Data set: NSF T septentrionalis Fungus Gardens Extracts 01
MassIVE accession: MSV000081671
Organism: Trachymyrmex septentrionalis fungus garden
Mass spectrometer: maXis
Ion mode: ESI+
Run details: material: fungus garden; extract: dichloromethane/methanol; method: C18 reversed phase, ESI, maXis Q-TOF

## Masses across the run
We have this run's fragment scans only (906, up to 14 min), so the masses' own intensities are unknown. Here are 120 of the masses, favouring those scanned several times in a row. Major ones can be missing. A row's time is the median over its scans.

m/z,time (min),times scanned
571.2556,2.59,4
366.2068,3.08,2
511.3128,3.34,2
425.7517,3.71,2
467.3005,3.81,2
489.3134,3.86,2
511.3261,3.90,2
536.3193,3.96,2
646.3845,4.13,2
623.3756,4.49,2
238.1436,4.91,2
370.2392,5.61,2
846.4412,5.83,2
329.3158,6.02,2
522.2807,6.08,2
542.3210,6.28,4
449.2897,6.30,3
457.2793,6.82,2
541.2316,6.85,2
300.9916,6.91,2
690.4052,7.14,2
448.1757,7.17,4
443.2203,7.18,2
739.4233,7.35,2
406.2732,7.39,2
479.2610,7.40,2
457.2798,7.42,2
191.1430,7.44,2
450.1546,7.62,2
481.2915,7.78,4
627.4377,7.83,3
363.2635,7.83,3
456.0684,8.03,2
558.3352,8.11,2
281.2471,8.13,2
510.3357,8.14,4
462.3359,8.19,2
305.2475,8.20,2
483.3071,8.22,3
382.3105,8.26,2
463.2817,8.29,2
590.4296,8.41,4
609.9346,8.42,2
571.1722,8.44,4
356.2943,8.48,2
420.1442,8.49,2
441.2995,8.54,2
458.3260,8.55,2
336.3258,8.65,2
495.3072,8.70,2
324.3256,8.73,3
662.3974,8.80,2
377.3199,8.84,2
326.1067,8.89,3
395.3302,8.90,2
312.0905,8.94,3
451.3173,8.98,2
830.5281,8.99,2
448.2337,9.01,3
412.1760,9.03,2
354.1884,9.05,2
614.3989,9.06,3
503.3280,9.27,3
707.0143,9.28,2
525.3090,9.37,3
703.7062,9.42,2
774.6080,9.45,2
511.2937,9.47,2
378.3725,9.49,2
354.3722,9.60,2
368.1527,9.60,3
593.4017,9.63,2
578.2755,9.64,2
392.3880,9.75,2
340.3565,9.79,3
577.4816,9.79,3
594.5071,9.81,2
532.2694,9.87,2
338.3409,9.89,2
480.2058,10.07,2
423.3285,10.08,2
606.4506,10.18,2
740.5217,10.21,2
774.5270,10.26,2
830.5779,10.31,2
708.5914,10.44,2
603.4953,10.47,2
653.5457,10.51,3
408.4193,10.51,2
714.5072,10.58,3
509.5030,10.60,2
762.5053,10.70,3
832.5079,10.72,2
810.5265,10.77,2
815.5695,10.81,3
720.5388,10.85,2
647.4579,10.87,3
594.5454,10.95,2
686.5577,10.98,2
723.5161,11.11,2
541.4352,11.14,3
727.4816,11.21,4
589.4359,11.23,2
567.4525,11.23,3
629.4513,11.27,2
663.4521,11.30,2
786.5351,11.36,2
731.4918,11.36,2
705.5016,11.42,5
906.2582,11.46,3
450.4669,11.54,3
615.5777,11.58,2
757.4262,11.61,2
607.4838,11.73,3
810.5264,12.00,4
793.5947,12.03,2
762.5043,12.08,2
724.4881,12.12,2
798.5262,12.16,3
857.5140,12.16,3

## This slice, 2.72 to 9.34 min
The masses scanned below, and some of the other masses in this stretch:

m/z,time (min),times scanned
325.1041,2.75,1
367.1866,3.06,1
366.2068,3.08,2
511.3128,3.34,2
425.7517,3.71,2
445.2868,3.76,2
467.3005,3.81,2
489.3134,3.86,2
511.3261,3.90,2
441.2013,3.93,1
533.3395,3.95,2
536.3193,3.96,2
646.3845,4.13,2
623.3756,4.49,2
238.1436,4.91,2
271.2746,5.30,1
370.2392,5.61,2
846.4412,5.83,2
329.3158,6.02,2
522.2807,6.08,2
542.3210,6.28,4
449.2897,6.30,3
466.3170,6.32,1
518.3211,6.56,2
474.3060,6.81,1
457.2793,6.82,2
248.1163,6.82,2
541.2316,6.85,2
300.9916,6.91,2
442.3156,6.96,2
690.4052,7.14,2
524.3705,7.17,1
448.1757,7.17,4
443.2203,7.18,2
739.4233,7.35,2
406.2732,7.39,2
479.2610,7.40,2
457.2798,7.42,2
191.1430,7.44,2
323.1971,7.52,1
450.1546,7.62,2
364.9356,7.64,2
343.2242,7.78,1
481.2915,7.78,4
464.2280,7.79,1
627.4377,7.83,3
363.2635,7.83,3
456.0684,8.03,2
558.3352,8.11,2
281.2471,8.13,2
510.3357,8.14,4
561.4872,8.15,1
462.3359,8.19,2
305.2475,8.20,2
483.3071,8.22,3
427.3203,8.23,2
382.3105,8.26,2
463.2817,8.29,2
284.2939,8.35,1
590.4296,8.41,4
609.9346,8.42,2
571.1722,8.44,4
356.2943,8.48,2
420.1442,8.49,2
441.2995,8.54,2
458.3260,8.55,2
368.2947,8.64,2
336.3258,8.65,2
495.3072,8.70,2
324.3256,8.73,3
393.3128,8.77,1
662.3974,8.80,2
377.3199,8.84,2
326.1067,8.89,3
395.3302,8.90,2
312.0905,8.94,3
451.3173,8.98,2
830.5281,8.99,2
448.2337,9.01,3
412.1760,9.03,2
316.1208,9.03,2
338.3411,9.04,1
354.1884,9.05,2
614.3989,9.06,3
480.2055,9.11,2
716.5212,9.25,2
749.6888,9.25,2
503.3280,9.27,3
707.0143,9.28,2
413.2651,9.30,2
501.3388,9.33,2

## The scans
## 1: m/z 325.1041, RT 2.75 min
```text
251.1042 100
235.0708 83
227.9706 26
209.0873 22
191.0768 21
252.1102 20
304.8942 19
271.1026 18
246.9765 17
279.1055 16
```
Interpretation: Best ion formula, uncertain: C17H18NaO5+. Some main peaks are unassigned, so the spectrum may be mixed.

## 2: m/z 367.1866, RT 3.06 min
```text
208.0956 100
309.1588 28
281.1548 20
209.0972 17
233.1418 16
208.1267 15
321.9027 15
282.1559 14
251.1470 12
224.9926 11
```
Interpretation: Best ion formula, uncertain: C18H27N2O6+.

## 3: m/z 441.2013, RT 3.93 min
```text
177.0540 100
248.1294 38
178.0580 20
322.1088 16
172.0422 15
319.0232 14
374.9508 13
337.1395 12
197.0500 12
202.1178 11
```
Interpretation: Tentatively Diferuloyl putrescine, COc1cc(C=CC(=O)NCCCCNC(=O)C=Cc2ccc(O)c(OC)c2)ccc1O or a related isomer (C24H28N2O6, [M+H]+).
Ranked candidates for C24H28N2O6 [M+H]+: Diferuloyl putrescine, COc1cc(C=CC(=O)NCCCCNC(=O)C=Cc2ccc(O)c(OC)c2)ccc1O (0.20) | none of these (0.80)
Fragment ions: 337.1395: C16H21N2O6+ (C8H8 lost) | 322.1088: C22H14N2O+• | 248.1294: C17H16N2+• | 177.0540: C10H9O3+

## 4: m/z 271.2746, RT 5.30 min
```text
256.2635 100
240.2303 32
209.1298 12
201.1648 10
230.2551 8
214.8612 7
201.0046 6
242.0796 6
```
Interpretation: Best ion formula, uncertain: C16H35N2O+.

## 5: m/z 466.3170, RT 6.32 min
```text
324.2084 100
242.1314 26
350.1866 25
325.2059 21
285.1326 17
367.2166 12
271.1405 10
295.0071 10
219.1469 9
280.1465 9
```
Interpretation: Best ion formula, uncertain: C27H40N5O2+.
Ranked candidates for C27H36N4O2 [M+NH4]+: O=C(Nc1ccc(Cc2ccc(NC(=O)NC3CCCCC3)cc2)cc1)NC1CCCCC1 (0.18) | none of these (0.82)
Fragment ions: 350.1866: C21H24N3O2+ (C6H16N2 lost) | 324.2084: C22H28O2+•

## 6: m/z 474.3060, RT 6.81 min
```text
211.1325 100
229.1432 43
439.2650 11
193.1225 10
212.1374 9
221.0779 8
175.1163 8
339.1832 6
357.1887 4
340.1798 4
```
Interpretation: C24H44NO8+; most likely C24H40O8 as [M+NH4]+. No structure assigned.
Ranked candidates for C24H40O8 [M+NH4]+: O=C1CCCCC(=O)OCCCCCCOC(=O)CCCCC(=O)OCCCCCCO1 (in silico) (0.12) | none of these (0.88)
Fragment ions: 229.1432: C12H21O4+ | 211.1325: C12H19O3+ | 193.1225: C12H17O2+

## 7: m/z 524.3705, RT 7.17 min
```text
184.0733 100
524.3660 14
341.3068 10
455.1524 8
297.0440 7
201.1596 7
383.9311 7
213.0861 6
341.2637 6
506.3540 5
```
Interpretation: Ion formula C26H55NO7P+; adduct and structure open.
Fragment ions: 524.3660: C26H55NO7P+ (precursor) | 341.3068: C24H39N+• | 184.0733: C5H15NO4P+

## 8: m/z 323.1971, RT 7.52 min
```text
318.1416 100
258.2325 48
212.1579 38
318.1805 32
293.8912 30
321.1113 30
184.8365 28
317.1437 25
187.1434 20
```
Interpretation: Ion formula C20H28NaO2+; adduct and structure open. Another ion of the same compound would help confirm this. Some main peaks are unassigned, so the spectrum may be mixed.

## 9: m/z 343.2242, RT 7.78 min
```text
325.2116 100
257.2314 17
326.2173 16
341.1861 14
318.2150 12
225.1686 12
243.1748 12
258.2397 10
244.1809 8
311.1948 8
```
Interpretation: Best ion formula, uncertain: C20H32NaO3+. This scan alone may not settle the call.

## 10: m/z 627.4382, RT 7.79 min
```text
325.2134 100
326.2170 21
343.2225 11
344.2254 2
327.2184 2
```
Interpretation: Ion formula C40H60NaO4+; adduct and structure open. Likely class: Prenol lipids.
Fragment ions: 343.2225: C20H32NaO3+ | 325.2134: C20H30NaO2+

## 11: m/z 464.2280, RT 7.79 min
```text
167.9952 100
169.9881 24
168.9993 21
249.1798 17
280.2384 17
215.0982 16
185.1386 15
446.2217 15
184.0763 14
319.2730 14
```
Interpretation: Best ion formula, uncertain: C24H34NO8+. This scan alone may not settle the call. Some main peaks are unassigned, so the spectrum may be mixed.

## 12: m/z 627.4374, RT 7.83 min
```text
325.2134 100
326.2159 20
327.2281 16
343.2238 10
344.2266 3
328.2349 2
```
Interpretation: Ion formula C40H60NaO4+; adduct and structure open.
Fragment ions: 343.2238: C20H32NaO3+ | 327.2281: C20H32NaO2+ | 325.2134: C20H30NaO2+

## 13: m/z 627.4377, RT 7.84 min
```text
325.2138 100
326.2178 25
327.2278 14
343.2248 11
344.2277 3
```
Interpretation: Ion formula C40H60NaO4+; adduct and structure open. Likely class: Prenol lipids.
Fragment ions: 327.2278: C20H32NaO2+ | 325.2138: C20H30NaO2+

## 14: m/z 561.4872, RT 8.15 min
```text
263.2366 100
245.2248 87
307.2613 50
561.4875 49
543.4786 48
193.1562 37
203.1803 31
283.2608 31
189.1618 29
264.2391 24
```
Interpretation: Best ion formula, uncertain: C36H65O4+. This scan alone may not settle the call.

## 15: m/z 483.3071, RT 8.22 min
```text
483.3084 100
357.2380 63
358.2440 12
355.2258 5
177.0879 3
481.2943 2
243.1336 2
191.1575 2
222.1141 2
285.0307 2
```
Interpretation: Best ion formula, uncertain: C28H44NaO5+.
Ranked candidates for C28H44O5 [M+Na]+: Chaxine D, CC(C)C(C)CCC(C)C1CCC2C(=CC(=O)OC3(C)CCC(O)CC3=O)C(=O)CCC21C (0.22) | none of these (0.78)
Fragment ions: 483.3084: C28H44NaO5+ (precursor) | 357.2380: C21H34NaO3+ (C7H10O2 lost) | 177.0879: C9H14NaO2+

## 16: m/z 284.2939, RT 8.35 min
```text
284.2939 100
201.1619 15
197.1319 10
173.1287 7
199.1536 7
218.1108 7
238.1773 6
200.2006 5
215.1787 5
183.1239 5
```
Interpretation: Best ion formula, uncertain: C18H38NO+. This scan alone may not settle the call.

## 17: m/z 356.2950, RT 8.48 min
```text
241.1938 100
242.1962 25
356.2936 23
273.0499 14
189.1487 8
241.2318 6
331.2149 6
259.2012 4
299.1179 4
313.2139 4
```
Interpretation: Best ion formula, uncertain: C24H38NO+. This scan alone may not settle the call.
Fragment ions: 356.2936: C24H38NO+ (precursor) | 241.1938: C18H25+ (C6H13NO lost)

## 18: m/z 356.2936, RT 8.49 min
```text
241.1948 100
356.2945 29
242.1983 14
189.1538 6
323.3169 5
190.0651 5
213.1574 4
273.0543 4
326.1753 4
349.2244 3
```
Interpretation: Ion formula C24H38NO+; adduct and structure open.
Fragment ions: 356.2945: C24H38NO+ (precursor) | 241.1948: C18H25+ (C6H13NO lost)

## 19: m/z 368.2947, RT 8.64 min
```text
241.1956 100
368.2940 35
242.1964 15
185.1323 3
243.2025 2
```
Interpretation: Ion formula C25H38NO+; adduct and structure open.
Fragment ions: 368.2940: C25H38NO+ (precursor) | 241.1956: C18H25+ (C7H13NO lost)

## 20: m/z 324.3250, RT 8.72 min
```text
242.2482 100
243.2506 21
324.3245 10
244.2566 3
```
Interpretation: C21H42NO+; most likely C21H41NO as [M+H]+. No structure assigned.
Ranked candidates for C21H41NO [M+H]+: CCCCCCCCCCCCCCC(=O)NC1CCCCC1 (in silico) (0.10) | none of these (0.90)
Fragment ions: 324.3245: C21H42NO+ (precursor) | 242.2482: C15H32NO+ (C6H10 lost)

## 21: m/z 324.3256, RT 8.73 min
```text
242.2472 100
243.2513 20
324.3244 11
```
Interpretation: C21H42NO+; most likely C21H41NO as [M+H]+. No structure assigned.
Ranked candidates for C21H41NO [M+H]+: CCCCCCCCCCCCCCC(=O)NC1CCCCC1 (in silico) (0.10) | none of these (0.90)
Fragment ions: 324.3244: C21H42NO+ (precursor) | 242.2472: C15H32NO+ (C6H10 lost)

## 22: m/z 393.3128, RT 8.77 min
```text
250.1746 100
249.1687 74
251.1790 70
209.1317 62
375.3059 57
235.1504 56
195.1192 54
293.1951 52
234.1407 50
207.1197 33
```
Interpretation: Best ion formula, uncertain: C28H41O+. This scan alone may not settle the call. Some main peaks are unassigned, so the spectrum may be mixed.

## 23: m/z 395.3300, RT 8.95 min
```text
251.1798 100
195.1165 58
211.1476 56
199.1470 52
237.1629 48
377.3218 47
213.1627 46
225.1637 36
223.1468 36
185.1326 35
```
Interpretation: Ion formula C28H43O+; adduct and structure open.
Fragment ions: 251.1798: C19H23+ (C9H20O lost) | 237.1629: C18H21+ (C10H22O lost) | 225.1637: C17H21+ (C11H22O lost) | 213.1627: C16H21+ (C12H22O lost) | 211.1476: C16H19+ (C12H24O lost) | 199.1470: C15H19+ (C13H24O lost) | 195.1165: C15H15+ | 185.1326: C14H17+

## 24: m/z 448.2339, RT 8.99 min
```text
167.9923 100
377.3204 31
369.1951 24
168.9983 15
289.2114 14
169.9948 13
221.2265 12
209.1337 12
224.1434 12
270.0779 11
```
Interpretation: Best ion formula, uncertain: C25H38NO2S2+. This scan alone may not settle the call.

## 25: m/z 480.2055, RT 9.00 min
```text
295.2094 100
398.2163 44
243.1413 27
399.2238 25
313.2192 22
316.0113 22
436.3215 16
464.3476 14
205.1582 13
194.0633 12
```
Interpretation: Formula candidates: C24H34NO7S+, score 0.15. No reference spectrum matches.

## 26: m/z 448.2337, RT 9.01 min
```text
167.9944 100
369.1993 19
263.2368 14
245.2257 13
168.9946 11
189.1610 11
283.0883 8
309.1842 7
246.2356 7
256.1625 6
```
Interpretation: C25H38NO2S2+; most likely C25H37NO2S2 as [M+H]+. No structure assigned. This scan alone may not settle the call.
Ranked candidates for C25H37NO2S2 [M+H]+: CCCCCCC(O)CC=CCCCCCCCC(=O)Sc1nc2ccccc2s1 (in silico) (0.14) | none of these (0.86)
Fragment ions: 309.1842: C21H25O2+ | 263.2368: C18H31O+ (C7H7NOS2 lost) | 245.2257: C18H29+ | 167.9944: C7H6NS2+

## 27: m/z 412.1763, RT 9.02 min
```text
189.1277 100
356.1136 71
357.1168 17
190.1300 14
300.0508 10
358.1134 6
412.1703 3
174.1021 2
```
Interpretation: Likely metal adduct ion.

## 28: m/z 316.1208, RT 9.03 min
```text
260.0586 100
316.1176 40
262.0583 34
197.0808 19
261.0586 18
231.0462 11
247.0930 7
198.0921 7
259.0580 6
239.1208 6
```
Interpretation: [M+H]+ of C17H18ClN3O, probably Bumetrizole, Cc1cc(-n2nc3ccc(Cl)cc3n2)c(O)c(C(C)(C)C)c1. This scan alone may not settle the call.
Ranked candidates for C17H18ClN3O [M+H]+: Bumetrizole, Cc1cc(-n2nc3ccc(Cl)cc3n2)c(O)c(C(C)(C)C)c1 (0.81) | none of these (0.19)
Fragment ions: 316.1176: C17H19ClN3O+ (precursor) | 260.0586: C13H11ClN3O+ (C4H8 lost) | 198.0921: C13H12NO+ (C4H7ClN2 lost)

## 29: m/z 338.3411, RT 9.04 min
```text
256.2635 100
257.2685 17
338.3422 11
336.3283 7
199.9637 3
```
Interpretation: C22H44NO+; most likely C22H43NO as [M+H]+. No structure assigned.
Ranked candidates for C22H43NO [M+H]+: N-cyclohexylhexadecanamide, CCCCCCCCCCCCCCCC(=O)NC1CCCCC1 (0.59) | none of these (0.41)
Fragment ions: 338.3422: C22H44NO+ (precursor) | 256.2635: C16H34NO+ (C6H10 lost)

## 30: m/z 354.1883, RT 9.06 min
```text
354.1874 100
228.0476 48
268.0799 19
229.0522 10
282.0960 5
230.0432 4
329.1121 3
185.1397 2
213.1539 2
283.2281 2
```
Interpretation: Best ion formula, uncertain: C22H28NOS+.
Fragment ions: 354.1874: C22H28NOS+ (precursor) | 268.0799: C16H14NOS+ (C6H14 lost) | 228.0476: C13H10NOS+ (C9H18 lost)

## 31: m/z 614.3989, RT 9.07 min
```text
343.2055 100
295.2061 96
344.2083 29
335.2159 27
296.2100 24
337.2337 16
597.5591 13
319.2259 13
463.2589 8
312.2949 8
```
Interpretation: Best ion formula, uncertain: C43H52NO2+.
Fragment ions: 343.2055: C25H27O+ | 295.2061: C21H27O+

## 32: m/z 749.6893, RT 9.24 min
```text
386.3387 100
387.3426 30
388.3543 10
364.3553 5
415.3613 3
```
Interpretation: Best ion formula, uncertain: C48H90N2NaO2+.
Fragment ions: 388.3543: C24H47NNaO+ | 386.3387: C24H45NNaO+

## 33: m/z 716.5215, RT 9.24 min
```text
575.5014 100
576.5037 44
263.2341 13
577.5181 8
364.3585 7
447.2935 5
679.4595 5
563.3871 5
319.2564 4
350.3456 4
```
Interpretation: [M+H]+ of PE 34:2, C39H74NO8P (rule-based lipid annotation). Sum composition; the individual chains are not resolved.
Fragment ions: 577.5181: C37H69O4+ (C2H6NO4P lost) | 575.5014: C37H67O4+ (C2H8NO4P lost) | 364.3585: C24H46NO+

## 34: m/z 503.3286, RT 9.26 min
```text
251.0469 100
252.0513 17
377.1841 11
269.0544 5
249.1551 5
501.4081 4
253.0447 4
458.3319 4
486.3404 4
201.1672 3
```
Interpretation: Best ion formula, uncertain: C30H48O4P+. This scan alone may not settle the call.
Ranked candidates for C30H47O4P [M+H]+: 2-heptylundecyl diphenyl phosphate, CCCCCCCCCC(CCCCCCC)COP(=O)(Oc1ccccc1)Oc1ccccc1 (0.10) | bis(4-nonylphenyl) hydrogen phosphate, CCCCCCCCCc1ccc(OP(=O)(O)Oc2ccc(CCCCCCCCC)cc2)cc1 (0.05) | none of these (0.85)
Fragment ions: 251.0469: C12H12O4P+

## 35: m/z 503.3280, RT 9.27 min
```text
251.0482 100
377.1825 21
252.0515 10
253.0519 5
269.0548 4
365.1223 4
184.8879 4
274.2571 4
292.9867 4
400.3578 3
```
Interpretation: Best ion formula, uncertain: C30H48O4P+. This scan alone may not settle the call.

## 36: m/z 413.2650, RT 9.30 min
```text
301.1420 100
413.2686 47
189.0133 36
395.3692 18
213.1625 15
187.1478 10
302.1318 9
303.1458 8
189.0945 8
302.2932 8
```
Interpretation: Tentatively Dioctyl Phthalate, CCCCCCCCOC(=O)c1ccccc1C(=O)OCCCCCCCC or a related isomer (C24H38O4, [M+Na]+).
Fragment ions: 413.2686: C24H38NaO4+ (precursor) | 301.1420: C16H22NaO4+ (C8H16 lost) | 187.1478: C14H19+

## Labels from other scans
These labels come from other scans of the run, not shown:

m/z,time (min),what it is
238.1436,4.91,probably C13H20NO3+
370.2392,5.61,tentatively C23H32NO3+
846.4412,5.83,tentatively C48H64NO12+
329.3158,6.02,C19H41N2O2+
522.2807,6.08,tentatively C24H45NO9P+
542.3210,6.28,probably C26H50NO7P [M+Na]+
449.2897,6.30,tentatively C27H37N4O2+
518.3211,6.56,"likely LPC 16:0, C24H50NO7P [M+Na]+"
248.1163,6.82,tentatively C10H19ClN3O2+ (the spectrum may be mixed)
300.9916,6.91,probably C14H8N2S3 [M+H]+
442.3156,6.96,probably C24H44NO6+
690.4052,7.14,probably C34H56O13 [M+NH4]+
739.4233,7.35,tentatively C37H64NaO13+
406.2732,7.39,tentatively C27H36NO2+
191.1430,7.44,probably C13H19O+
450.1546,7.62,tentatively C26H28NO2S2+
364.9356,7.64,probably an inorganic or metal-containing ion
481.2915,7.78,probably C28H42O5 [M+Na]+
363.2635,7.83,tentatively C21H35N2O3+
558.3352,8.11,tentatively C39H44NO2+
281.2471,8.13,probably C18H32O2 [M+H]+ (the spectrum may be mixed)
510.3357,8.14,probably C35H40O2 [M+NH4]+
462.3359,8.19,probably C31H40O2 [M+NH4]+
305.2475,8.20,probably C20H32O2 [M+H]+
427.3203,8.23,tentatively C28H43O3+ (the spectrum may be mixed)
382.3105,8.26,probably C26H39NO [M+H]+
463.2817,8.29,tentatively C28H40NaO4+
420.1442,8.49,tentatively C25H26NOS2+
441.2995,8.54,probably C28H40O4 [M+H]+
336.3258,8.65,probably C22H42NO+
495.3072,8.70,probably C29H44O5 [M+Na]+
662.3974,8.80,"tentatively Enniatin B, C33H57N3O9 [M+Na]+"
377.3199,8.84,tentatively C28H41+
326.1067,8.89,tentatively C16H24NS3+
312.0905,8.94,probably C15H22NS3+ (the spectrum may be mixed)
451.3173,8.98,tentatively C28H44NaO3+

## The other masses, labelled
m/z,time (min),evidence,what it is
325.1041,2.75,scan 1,tentatively C17H18NaO5+ (the spectrum may be mixed)
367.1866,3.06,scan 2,tentatively C18H27N2O6+
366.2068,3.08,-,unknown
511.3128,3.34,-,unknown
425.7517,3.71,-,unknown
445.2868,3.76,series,"likely a PEG-type polymer or detergent, in a series 44.026 Da apart in neutral mass"
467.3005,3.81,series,"likely a PEG-type polymer or detergent, in a series 44.026 Da apart in neutral mass"
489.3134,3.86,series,"likely a PEG-type polymer or detergent, in a series 44.026 Da apart in neutral mass"
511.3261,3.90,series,"likely a PEG-type polymer or detergent, in a series 44.026 Da apart in neutral mass"
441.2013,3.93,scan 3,"tentatively Diferuloyl putrescine or an isomer, C24H28N2O6 [M+H]+"
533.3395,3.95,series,"likely a PEG-type polymer or detergent, in a series 44.026 Da apart in neutral mass"
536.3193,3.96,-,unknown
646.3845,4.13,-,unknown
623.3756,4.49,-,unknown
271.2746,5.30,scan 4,tentatively C16H35N2O+
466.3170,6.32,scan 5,tentatively C27H40N5O2+
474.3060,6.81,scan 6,probably C24H40O8 [M+NH4]+
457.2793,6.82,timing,probably [M+H]+ of the molecule that gives 474.3060 (C24H40O8)
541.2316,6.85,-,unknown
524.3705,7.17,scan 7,C26H55NO7P+
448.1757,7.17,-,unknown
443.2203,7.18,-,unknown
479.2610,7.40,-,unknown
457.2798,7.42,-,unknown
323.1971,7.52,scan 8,probably C20H28NaO2+ (the spectrum may be mixed)
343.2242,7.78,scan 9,tentatively C20H32NaO3+
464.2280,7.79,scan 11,tentatively C24H34NO8+ (the spectrum may be mixed)
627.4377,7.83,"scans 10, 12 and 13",C40H60NaO4+
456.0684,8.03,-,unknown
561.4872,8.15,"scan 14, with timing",probably [2M+H]+ of the molecule that gives 281.2471 (C18H32O2)
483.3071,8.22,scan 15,tentatively C28H44NaO5+
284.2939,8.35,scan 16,tentatively C18H38NO+
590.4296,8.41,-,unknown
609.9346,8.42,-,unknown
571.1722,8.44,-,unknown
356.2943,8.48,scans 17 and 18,tentatively C24H38NO+
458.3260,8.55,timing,probably [M+NH4]+ of the molecule that gives 441.2995 (C28H40O4)
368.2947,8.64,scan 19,C25H38NO+
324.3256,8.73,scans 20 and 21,probably C21H41NO [M+H]+
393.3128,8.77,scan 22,tentatively C28H41O+ (the spectrum may be mixed)
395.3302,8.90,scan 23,C28H43O+
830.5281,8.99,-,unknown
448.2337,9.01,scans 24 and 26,probably C25H37NO2S2 [M+H]+
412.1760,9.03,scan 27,probably a metal adduct ion
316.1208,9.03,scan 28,"likely Bumetrizole, C17H18ClN3O [M+H]+, usually a lab contaminant"
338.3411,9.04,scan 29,probably C22H43NO [M+H]+
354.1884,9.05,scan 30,tentatively C22H28NOS+
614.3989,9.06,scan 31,tentatively C43H52NO2+
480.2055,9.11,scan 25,unknown
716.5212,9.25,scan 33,"PE 34:2, C39H74NO8P [M+H]+"
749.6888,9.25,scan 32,tentatively C48H90N2NaO2+
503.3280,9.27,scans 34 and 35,tentatively C30H48O4P+
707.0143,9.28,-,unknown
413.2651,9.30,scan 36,"tentatively Dioctyl Phthalate or an isomer, C24H38O4 [M+Na]+, usually a lab contaminant"
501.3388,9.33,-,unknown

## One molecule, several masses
- At 6.81 min, 2 masses probably come from one molecule, C24H40O8: 474.3060 [M+NH4]+ and 457.2793 [M+H]+.
- At 8.13 min, 2 masses probably come from one molecule, C18H32O2: 281.2471 [M+H]+ and 561.4872 [2M+H]+.
- At 8.54 min, 2 masses probably come from one molecule, C28H40O4: 441.2995 [M+H]+ and 458.3260 [M+NH4]+.